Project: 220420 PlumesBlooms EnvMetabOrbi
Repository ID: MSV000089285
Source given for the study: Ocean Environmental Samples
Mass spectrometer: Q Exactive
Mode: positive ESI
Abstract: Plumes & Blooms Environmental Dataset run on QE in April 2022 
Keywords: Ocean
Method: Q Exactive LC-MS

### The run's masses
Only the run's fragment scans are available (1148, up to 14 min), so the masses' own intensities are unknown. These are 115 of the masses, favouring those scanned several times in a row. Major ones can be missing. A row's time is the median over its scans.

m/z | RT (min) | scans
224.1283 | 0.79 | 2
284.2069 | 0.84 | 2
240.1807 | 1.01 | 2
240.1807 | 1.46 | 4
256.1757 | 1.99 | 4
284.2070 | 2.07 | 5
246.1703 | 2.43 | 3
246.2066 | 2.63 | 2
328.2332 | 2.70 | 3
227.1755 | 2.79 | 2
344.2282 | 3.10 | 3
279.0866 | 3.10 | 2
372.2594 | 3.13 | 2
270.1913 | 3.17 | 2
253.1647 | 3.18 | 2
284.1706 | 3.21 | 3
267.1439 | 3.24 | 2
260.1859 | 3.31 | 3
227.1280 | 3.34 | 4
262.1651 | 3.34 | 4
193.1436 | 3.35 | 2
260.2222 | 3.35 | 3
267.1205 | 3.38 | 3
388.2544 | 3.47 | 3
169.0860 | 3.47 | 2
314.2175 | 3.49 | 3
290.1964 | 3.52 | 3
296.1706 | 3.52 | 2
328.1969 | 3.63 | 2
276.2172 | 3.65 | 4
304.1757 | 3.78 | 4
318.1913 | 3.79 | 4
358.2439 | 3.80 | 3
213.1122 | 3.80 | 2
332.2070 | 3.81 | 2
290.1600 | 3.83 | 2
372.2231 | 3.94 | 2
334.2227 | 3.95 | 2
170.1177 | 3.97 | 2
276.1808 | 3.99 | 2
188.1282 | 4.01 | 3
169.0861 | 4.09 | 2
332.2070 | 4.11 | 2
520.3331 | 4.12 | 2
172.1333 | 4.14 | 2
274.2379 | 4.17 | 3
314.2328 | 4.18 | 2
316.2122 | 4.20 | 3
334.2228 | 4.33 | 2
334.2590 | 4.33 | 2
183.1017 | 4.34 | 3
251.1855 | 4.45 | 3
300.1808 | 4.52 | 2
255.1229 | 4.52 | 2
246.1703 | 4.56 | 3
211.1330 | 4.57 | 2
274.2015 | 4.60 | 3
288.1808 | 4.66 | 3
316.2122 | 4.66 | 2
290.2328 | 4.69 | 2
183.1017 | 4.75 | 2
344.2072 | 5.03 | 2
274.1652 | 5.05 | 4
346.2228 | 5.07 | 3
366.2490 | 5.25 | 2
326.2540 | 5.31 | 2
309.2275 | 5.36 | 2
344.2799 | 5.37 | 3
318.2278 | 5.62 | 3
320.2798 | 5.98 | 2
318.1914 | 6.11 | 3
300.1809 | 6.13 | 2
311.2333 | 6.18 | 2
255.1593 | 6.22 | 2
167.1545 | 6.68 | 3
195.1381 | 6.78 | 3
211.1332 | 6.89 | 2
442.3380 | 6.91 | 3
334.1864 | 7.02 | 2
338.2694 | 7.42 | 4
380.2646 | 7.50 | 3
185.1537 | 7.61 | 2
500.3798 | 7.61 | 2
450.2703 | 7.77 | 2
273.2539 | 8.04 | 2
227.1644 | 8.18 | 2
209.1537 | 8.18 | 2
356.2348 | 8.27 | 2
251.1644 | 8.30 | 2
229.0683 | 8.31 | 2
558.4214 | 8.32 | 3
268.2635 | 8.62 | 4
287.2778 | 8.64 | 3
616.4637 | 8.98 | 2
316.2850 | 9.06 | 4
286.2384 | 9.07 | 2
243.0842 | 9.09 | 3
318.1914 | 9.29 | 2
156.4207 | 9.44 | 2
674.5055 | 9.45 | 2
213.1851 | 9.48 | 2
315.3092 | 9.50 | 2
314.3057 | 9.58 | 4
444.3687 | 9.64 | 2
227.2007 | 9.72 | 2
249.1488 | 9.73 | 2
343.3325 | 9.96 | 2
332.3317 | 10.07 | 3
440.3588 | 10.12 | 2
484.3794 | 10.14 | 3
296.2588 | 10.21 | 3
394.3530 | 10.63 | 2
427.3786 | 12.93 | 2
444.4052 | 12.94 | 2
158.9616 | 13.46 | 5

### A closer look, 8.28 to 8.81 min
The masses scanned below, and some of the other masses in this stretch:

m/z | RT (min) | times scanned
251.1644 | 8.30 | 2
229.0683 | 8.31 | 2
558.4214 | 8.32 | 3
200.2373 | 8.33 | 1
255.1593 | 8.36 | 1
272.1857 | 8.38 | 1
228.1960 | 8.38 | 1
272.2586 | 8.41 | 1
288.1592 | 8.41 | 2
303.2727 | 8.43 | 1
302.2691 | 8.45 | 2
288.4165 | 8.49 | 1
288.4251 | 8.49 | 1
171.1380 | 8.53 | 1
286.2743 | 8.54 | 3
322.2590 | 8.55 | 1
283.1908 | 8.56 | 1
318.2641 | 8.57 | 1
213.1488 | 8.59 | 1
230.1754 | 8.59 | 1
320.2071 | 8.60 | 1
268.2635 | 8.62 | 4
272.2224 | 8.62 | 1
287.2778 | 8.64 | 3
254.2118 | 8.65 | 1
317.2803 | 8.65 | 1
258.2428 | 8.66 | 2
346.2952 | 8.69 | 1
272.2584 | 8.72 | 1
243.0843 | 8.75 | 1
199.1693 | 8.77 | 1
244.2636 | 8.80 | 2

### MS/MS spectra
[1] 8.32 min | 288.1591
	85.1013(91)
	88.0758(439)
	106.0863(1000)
The ion is C17H22NO3+. Estimated probability 0.94.
Assigned peaks: m/z 106.0863 C4H12NO2+ (loss of C13H10O); m/z 88.0758 C4H10NO+; m/z 85.1013 C6H13+

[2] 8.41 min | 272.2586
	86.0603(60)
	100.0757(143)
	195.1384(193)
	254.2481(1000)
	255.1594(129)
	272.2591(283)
Likely formula C16H33NO2 ([M+H]+, ion C16H34NO2+). Estimated probability 0.77.
Ranked candidates for C16H33NO2 [M+H]+: CCCCCCCCCCCCN1CCOC(O)C1 (in silico): 11%; none of these: 89%
Assigned peaks: m/z 272.2591 precursor; m/z 254.2481 C16H32NO+ (loss of H2O); m/z 100.0757 C5H10NO+ (loss of C11H24O); m/z 86.0603 C4H8NO+ (loss of C12H26O)

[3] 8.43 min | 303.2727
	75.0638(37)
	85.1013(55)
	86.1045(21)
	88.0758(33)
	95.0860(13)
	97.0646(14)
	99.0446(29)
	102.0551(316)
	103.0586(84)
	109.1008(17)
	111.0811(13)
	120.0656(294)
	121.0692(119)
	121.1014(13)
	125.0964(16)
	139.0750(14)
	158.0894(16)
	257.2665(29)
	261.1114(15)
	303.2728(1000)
[M+H]+ of C17H35NO3; probably CCCCCCCCCCCCCNC(C(=O)O)C(C)O or a near isomer. The selected precursor is its M+1 isotope peak. Estimated probability 0.76.

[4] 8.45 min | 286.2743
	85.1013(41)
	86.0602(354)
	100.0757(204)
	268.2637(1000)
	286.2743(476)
Likely formula C17H35NO2 ([M+H]+, ion C17H36NO2+). Estimated probability 0.90.
Assigned peaks: m/z 286.2743 precursor; m/z 268.2637 C17H34NO+ (loss of H2O); m/z 100.0757 C5H10NO+ (loss of C12H26O); m/z 86.0602 C4H8NO+; m/z 85.1013 C6H13+

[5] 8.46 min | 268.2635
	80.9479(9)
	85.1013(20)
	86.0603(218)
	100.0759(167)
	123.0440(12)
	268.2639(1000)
The ion is C17H34NO+. Estimated probability 1.00.
Assigned peaks: m/z 268.2639 precursor; m/z 100.0759 C5H10NO+ (loss of C12H24); m/z 86.0603 C4H8NO+ (loss of C13H26); m/z 85.1013 C6H13+ (loss of C11H21NO)

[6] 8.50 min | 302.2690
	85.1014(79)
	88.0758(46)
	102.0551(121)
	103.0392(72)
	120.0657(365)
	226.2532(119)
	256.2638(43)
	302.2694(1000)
Likely formula C17H35NO3 ([M+H]+, ion C17H36NO3+). Estimated probability 0.92.
Assigned peaks: m/z 302.2694 precursor; m/z 256.2638 C16H34NO+ (loss of CH2O2); m/z 226.2532 C15H32N+ (loss of C2H4O3); m/z 120.0657 C4H10NO3+ (loss of C13H26); m/z 103.0392 C4H7O3+ (loss of C13H29N); m/z 102.0551 C4H8NO2+; m/z 88.0758 C4H10NO+; m/z 85.1014 C6H13+

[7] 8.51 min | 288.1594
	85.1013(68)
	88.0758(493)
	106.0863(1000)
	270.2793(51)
The ion is C17H22NO3+. Estimated probability 0.94.
Assigned peaks: m/z 106.0863 C4H12NO2+ (loss of C13H10O); m/z 88.0758 C4H10NO+; m/z 85.1013 C6H13+

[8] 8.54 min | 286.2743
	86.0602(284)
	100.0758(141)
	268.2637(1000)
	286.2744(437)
The ion is C17H36NO2+. Estimated probability 1.00.
Assigned peaks: m/z 286.2744 precursor; m/z 268.2637 C17H34NO+ (loss of H2O); m/z 100.0758 C5H10NO+ (loss of C12H26O); m/z 86.0602 C4H8NO+

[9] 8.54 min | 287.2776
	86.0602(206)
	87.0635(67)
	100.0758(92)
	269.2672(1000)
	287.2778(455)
Best ion formula, uncertain: C17H36NO2+. The selected precursor is its M+1 isotope peak.

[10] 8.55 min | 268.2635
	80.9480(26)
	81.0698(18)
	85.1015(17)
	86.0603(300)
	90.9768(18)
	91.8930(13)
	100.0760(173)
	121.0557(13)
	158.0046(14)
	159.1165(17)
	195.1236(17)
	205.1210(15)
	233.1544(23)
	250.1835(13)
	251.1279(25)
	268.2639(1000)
The ion is C17H34NO+. This ion alone may not settle the call. Estimated probability 0.91.
Assigned peaks: m/z 268.2639 precursor; m/z 100.0760 C5H10NO+ (loss of C12H24); m/z 86.0603 C4H8NO+ (loss of C13H26); m/z 85.1015 C6H13+ (loss of C11H21NO); m/z 81.0698 C6H9+ (loss of C11H25NO)

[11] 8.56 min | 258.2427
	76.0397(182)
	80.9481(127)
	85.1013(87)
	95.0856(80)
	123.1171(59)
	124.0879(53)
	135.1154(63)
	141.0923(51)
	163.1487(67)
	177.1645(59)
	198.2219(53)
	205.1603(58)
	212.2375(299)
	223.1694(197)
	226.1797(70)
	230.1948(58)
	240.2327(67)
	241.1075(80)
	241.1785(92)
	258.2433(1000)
The ion is C15H32NO2+. Estimated probability 0.98.
Ranked candidates for C15H31NO2 [M+H]+: 2-(tridecylamino)acetic acid, CCCCCCCCCCCCCNCC(=O)O: 11%; none of these: 89%
Assigned peaks: m/z 258.2433 precursor; m/z 240.2327 C15H30NO+ (loss of H2O); m/z 212.2375 C14H30N+ (loss of CH2O2); m/z 198.2219 C13H28N+ (loss of C2H4O2); m/z 177.1645 C13H21+; m/z 163.1487 C12H19+; m/z 123.1171 C9H15+; m/z 95.0856 C7H11+; m/z 85.1013 C6H13+ (loss of C9H19NO2); m/z 76.0397 C2H6NO2+ (loss of C13H26)

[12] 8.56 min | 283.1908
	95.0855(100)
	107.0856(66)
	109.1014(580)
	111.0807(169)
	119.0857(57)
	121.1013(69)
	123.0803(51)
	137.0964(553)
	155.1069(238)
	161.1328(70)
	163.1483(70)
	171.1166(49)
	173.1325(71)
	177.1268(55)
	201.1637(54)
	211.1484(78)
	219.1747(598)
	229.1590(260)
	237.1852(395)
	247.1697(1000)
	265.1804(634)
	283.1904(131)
The ion is C16H27O4+. Estimated probability 0.99.
Assigned peaks: m/z 283.1904 precursor; m/z 265.1804 C16H25O3+ (loss of H2O); m/z 247.1697 C16H23O2+ (loss of 2 H2O); m/z 237.1852 C15H25O2+ (loss of CH2O2); m/z 229.1590 C16H21O+ (loss of 3 H2O); m/z 219.1747 C15H23O+ (loss of CH2O2 + H2O); m/z 211.1484 C16H19+; m/z 201.1637 C15H21+; m/z 177.1268 C12H17O+ (loss of C4H10O3); m/z 173.1325 C13H17+; m/z 171.1166 C13H15+; m/z 163.1483 C12H19+ (loss of C4H8O4); m/z 161.1328 C12H17+ (loss of C4H10O4); m/z 155.1069 C9H15O2+ (loss of C7H12O2); m/z 137.0964 C9H13O+ (loss of C7H14O3); m/z 121.1013 C9H13+ (loss of C7H14O4); m/z 119.0857 C9H11+ (loss of C7H16O4); m/z 111.0807 C7H11O+ (loss of C9H16O3); m/z 109.1014 C8H13+ (loss of C8H14O4); m/z 107.0856 C8H11+ (loss of C8H16O4); m/z 95.0855 C7H11+ (loss of C9H16O4)

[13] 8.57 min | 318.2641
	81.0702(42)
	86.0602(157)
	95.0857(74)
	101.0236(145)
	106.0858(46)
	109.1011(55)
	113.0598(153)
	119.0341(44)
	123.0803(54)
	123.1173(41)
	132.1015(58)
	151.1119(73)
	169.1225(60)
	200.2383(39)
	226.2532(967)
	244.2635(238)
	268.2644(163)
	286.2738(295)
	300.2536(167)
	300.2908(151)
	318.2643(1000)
The ion is C17H36NO4+. Estimated probability 0.95.
Assigned peaks: m/z 318.2643 precursor; m/z 300.2536 C17H34NO3+ (loss of H2O); m/z 244.2635 C15H34NO+ (loss of C2H2O3); m/z 226.2532 C15H32N+ (loss of C2H4O4); m/z 200.2383 C13H30N+ (loss of C4H6O4); m/z 169.1225 C10H17O2+; m/z 151.1119 C10H15O+; m/z 132.1015 C6H14NO2+ (loss of C11H22O2); m/z 123.1173 C9H15+; m/z 119.0341 C4H7O4+ (loss of C13H29N); m/z 113.0598 C6H9O2+; m/z 109.1011 C8H13+; m/z 106.0858 C4H12NO2+; m/z 101.0236 C4H5O3+; m/z 95.0857 C7H11+; m/z 86.0602 C4H8NO+; m/z 81.0702 C6H9+

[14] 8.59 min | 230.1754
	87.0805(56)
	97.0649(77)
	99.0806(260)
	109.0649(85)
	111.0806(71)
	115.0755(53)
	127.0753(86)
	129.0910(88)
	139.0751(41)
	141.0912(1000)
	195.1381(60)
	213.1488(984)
Likely formula C12H20O3 ([M+NH4]+, ion C12H24NO3+). Estimated probability 0.94.
Assigned peaks: m/z 213.1488 C12H21O3+ (loss of NH3); m/z 195.1381 C12H19O2+ (loss of H2O + NH3); m/z 141.0912 C8H13O2+ (loss of C4H11NO); m/z 129.0910 C7H13O2+ (loss of C5H11NO); m/z 127.0753 C7H11O2+ (loss of C5H13NO); m/z 115.0755 C6H11O2+ (loss of C6H13NO); m/z 111.0806 C7H11O+ (loss of C5H13NO2); m/z 109.0649 C7H9O+; m/z 99.0806 C6H11O+ (loss of C6H13NO2); m/z 97.0649 C6H9O+ (loss of C6H15NO2); m/z 87.0805 C5H11O+ (loss of C7H13NO2)

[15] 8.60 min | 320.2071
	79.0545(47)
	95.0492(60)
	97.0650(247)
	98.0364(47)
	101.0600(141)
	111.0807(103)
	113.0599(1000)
Likely formula C15H26O6 ([M+NH4]+, ion C15H30NO6+). Estimated probability 0.94.
Assigned peaks: m/z 113.0599 C6H9O2+; m/z 111.0807 C7H11O+; m/z 101.0600 C5H9O2+; m/z 97.0650 C6H9O+; m/z 95.0492 C6H7O+; m/z 79.0545 C6H7+

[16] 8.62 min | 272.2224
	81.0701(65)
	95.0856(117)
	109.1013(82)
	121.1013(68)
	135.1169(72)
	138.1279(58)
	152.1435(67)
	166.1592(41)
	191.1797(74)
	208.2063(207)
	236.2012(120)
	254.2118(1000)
Likely formula C15H29NO3 ([M+H]+, ion C15H30NO3+). Estimated probability 0.98.
Ranked candidates for C15H29NO3 [M+H]+: 15-amino-15-oxopentadecanoic acid, NC(=O)CCCCCCCCCCCCCC(=O)O (in silico): 16%; none of these: 84%
Assigned peaks: m/z 254.2118 C15H28NO2+ (loss of H2O); m/z 236.2012 C15H26NO+ (loss of 2 H2O); m/z 208.2063 C14H26N+ (loss of CH2O2 + H2O); m/z 191.1797 C14H23+; m/z 166.1592 C11H20N+ (loss of C4H10O3); m/z 152.1435 C10H18N+ (loss of C5H12O3); m/z 138.1279 C9H16N+ (loss of C6H14O3); m/z 135.1169 C10H15+; m/z 121.1013 C9H13+; m/z 109.1013 C8H13+ (loss of C7H17NO3); m/z 95.0856 C7H11+ (loss of C8H19NO3); m/z 81.0701 C6H9+ (loss of C9H21NO3)

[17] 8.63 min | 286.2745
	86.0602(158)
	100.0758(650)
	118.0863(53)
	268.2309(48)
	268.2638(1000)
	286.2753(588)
The ion is C17H36NO2+. Estimated probability 1.00.
Assigned peaks: m/z 286.2753 precursor; m/z 268.2638 C17H34NO+ (loss of H2O); m/z 118.0863 C5H12NO2+ (loss of C12H24); m/z 100.0758 C5H10NO+ (loss of C12H26O); m/z 86.0602 C4H8NO+

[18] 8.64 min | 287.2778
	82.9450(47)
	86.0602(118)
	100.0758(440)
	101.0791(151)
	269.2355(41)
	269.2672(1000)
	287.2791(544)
Best ion formula, uncertain: C17H36NO2+. The selected precursor is its M+1 isotope peak.

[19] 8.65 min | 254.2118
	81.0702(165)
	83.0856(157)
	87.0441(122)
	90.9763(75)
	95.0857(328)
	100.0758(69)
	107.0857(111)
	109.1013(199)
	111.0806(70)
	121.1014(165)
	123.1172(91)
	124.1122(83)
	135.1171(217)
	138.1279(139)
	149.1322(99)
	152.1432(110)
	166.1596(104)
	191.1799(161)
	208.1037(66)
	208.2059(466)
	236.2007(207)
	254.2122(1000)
Appears at about the same time as scan 16, and the two masses fit one molecule, C15H29NO3, as [M+H]+ there and [M+H-H2O]+ here. The ion is then C15H28NO2+.
Assigned peaks: m/z 254.2122 precursor; m/z 236.2007 C15H26NO+ (loss of H2O); m/z 208.2059 C14H26N+ (loss of CH2O2); m/z 191.1799 C14H23+ (loss of CH5NO2); m/z 166.1596 C11H20N+ (loss of C4H8O2); m/z 152.1432 C10H18N+ (loss of C5H10O2); m/z 149.1322 C11H17+ (loss of C4H11NO2); m/z 138.1279 C9H16N+ (loss of C6H12O2); m/z 135.1171 C10H15+ (loss of C5H13NO2); m/z 124.1122 C8H14N+ (loss of C7H14O2); m/z 123.1172 C9H15+ (loss of C6H13NO2); m/z 121.1014 C9H13+ (loss of C6H15NO2); m/z 111.0806 C7H11O+ (loss of C8H17NO); m/z 109.1013 C8H13+ (loss of C7H15NO2); m/z 107.0857 C8H11+ (loss of C7H17NO2); m/z 100.0758 C5H10NO+ (loss of C10H18O); m/z 95.0857 C7H11+ (loss of C8H17NO2); m/z 87.0441 C4H7O2+ (loss of C11H21N); m/z 83.0856 C6H11+ (loss of C9H17NO2); m/z 81.0702 C6H9+ (loss of C9H19NO2)

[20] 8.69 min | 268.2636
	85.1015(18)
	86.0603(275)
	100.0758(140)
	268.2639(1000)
The ion is C17H34NO+. Estimated probability 1.00.
Ranked candidates for C17H33NO [M+H]+: 1-tridecylpyrrolidin-2-one, CCCCCCCCCCCCCN1CCCC1=O: 12%; none of these: 88%
Assigned peaks: m/z 268.2639 precursor; m/z 100.0758 C5H10NO+ (loss of C12H24); m/z 86.0603 C4H8NO+ (loss of C13H26); m/z 85.1015 C6H13+ (loss of C11H21NO)

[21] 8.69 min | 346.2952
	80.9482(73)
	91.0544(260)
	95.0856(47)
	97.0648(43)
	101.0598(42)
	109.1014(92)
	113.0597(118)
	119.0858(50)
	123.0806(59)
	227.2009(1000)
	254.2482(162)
Formula candidates: C19H40NO4+, score 0.87. If right, neutral C19H36O4, [M+NH4]+. If C19H40NO4+: fragments: 254.2482 C16H32NO+, 227.2009 C14H27O2+, 119.0858 C9H11+, 113.0597 C6H9O2+, 109.1014 C8H13+, 101.0598 C5H9O2+, 97.0648 C6H9O+, 95.0856 C7H11+, 91.0544 C7H7+. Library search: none.

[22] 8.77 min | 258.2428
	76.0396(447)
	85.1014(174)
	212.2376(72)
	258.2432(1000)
Likely formula C15H31NO2 ([M+H]+, ion C15H32NO2+). Estimated probability 0.95. Likely class: Carboxylic acids and derivatives.
Ranked candidates for C15H31NO2 [M+H]+: 2-(tridecylamino)acetic acid, CCCCCCCCCCCCCNCC(=O)O: 21%; none of these: 79%
Assigned peaks: m/z 258.2432 precursor; m/z 212.2376 C14H30N+ (loss of CH2O2); m/z 85.1014 C6H13+ (loss of C9H19NO2); m/z 76.0396 C2H6NO2+ (loss of C13H26)

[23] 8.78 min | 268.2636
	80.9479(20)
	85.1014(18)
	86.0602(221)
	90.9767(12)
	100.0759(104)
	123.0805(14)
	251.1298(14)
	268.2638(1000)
The ion is C17H34NO+. Estimated probability 1.00.
Ranked candidates for C17H33NO [M+H]+: 1-tridecylpyrrolidin-2-one, CCCCCCCCCCCCCN1CCCC1=O: 12%; none of these: 88%
Assigned peaks: m/z 268.2638 precursor; m/z 100.0759 C5H10NO+ (loss of C12H24); m/z 86.0602 C4H8NO+ (loss of C13H26); m/z 85.1014 C6H13+ (loss of C11H21NO)

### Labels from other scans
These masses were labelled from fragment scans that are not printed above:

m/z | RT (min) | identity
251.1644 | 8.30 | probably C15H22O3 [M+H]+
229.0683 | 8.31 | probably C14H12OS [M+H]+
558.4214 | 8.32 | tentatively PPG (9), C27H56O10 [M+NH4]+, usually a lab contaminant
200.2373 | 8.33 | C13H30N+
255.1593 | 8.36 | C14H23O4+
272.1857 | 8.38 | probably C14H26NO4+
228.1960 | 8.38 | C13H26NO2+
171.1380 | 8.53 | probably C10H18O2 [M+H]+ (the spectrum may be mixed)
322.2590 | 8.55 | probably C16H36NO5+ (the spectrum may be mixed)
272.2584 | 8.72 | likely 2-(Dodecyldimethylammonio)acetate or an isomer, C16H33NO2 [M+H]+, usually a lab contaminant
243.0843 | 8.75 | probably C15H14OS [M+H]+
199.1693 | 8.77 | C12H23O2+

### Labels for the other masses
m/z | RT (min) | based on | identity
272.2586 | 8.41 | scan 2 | probably C16H33NO2 [M+H]+
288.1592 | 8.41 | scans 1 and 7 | C17H22NO3+
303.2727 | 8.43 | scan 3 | perhaps an isotope peak of C17H36NO3+
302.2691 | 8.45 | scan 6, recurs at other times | probably C17H35NO3 [M+H]+ (perhaps background, or a peak's tail)
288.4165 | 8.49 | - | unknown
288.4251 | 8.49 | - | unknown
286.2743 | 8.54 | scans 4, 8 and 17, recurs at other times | probably C17H35NO2 [M+H]+ (perhaps background, or a peak's tail)
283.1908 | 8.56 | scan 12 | C16H27O4+
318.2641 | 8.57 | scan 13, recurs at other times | C17H36NO4+ (perhaps background, or a peak's tail)
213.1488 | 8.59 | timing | probably [M+H]+ of the molecule that gives 230.1754 (C12H20O3)
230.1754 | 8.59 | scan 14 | probably C12H20O3 [M+NH4]+
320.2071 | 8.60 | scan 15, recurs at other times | probably C15H26O6 [M+NH4]+ (perhaps background, or a peak's tail)
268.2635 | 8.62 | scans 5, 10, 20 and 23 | C17H34NO+
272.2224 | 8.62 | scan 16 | probably C15H29NO3 [M+H]+
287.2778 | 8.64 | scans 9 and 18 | perhaps an isotope peak of C17H36NO2+
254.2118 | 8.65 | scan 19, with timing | probably [M+H-H2O]+ of the molecule that gives 272.2224 (C15H29NO3)
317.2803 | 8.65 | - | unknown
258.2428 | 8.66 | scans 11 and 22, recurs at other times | probably C15H31NO2 [M+H]+ (perhaps background, or a peak's tail)
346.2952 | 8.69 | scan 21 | unknown
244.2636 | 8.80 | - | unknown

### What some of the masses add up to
- At 8.59 min, 2 masses probably come from one molecule, C12H20O3: 230.1754 [M+NH4]+ and 213.1488 [M+H]+.
- At 8.62 min, 2 masses probably come from one molecule, C15H29NO3: 272.2224 [M+H]+ and 254.2118 [M+H-H2O]+.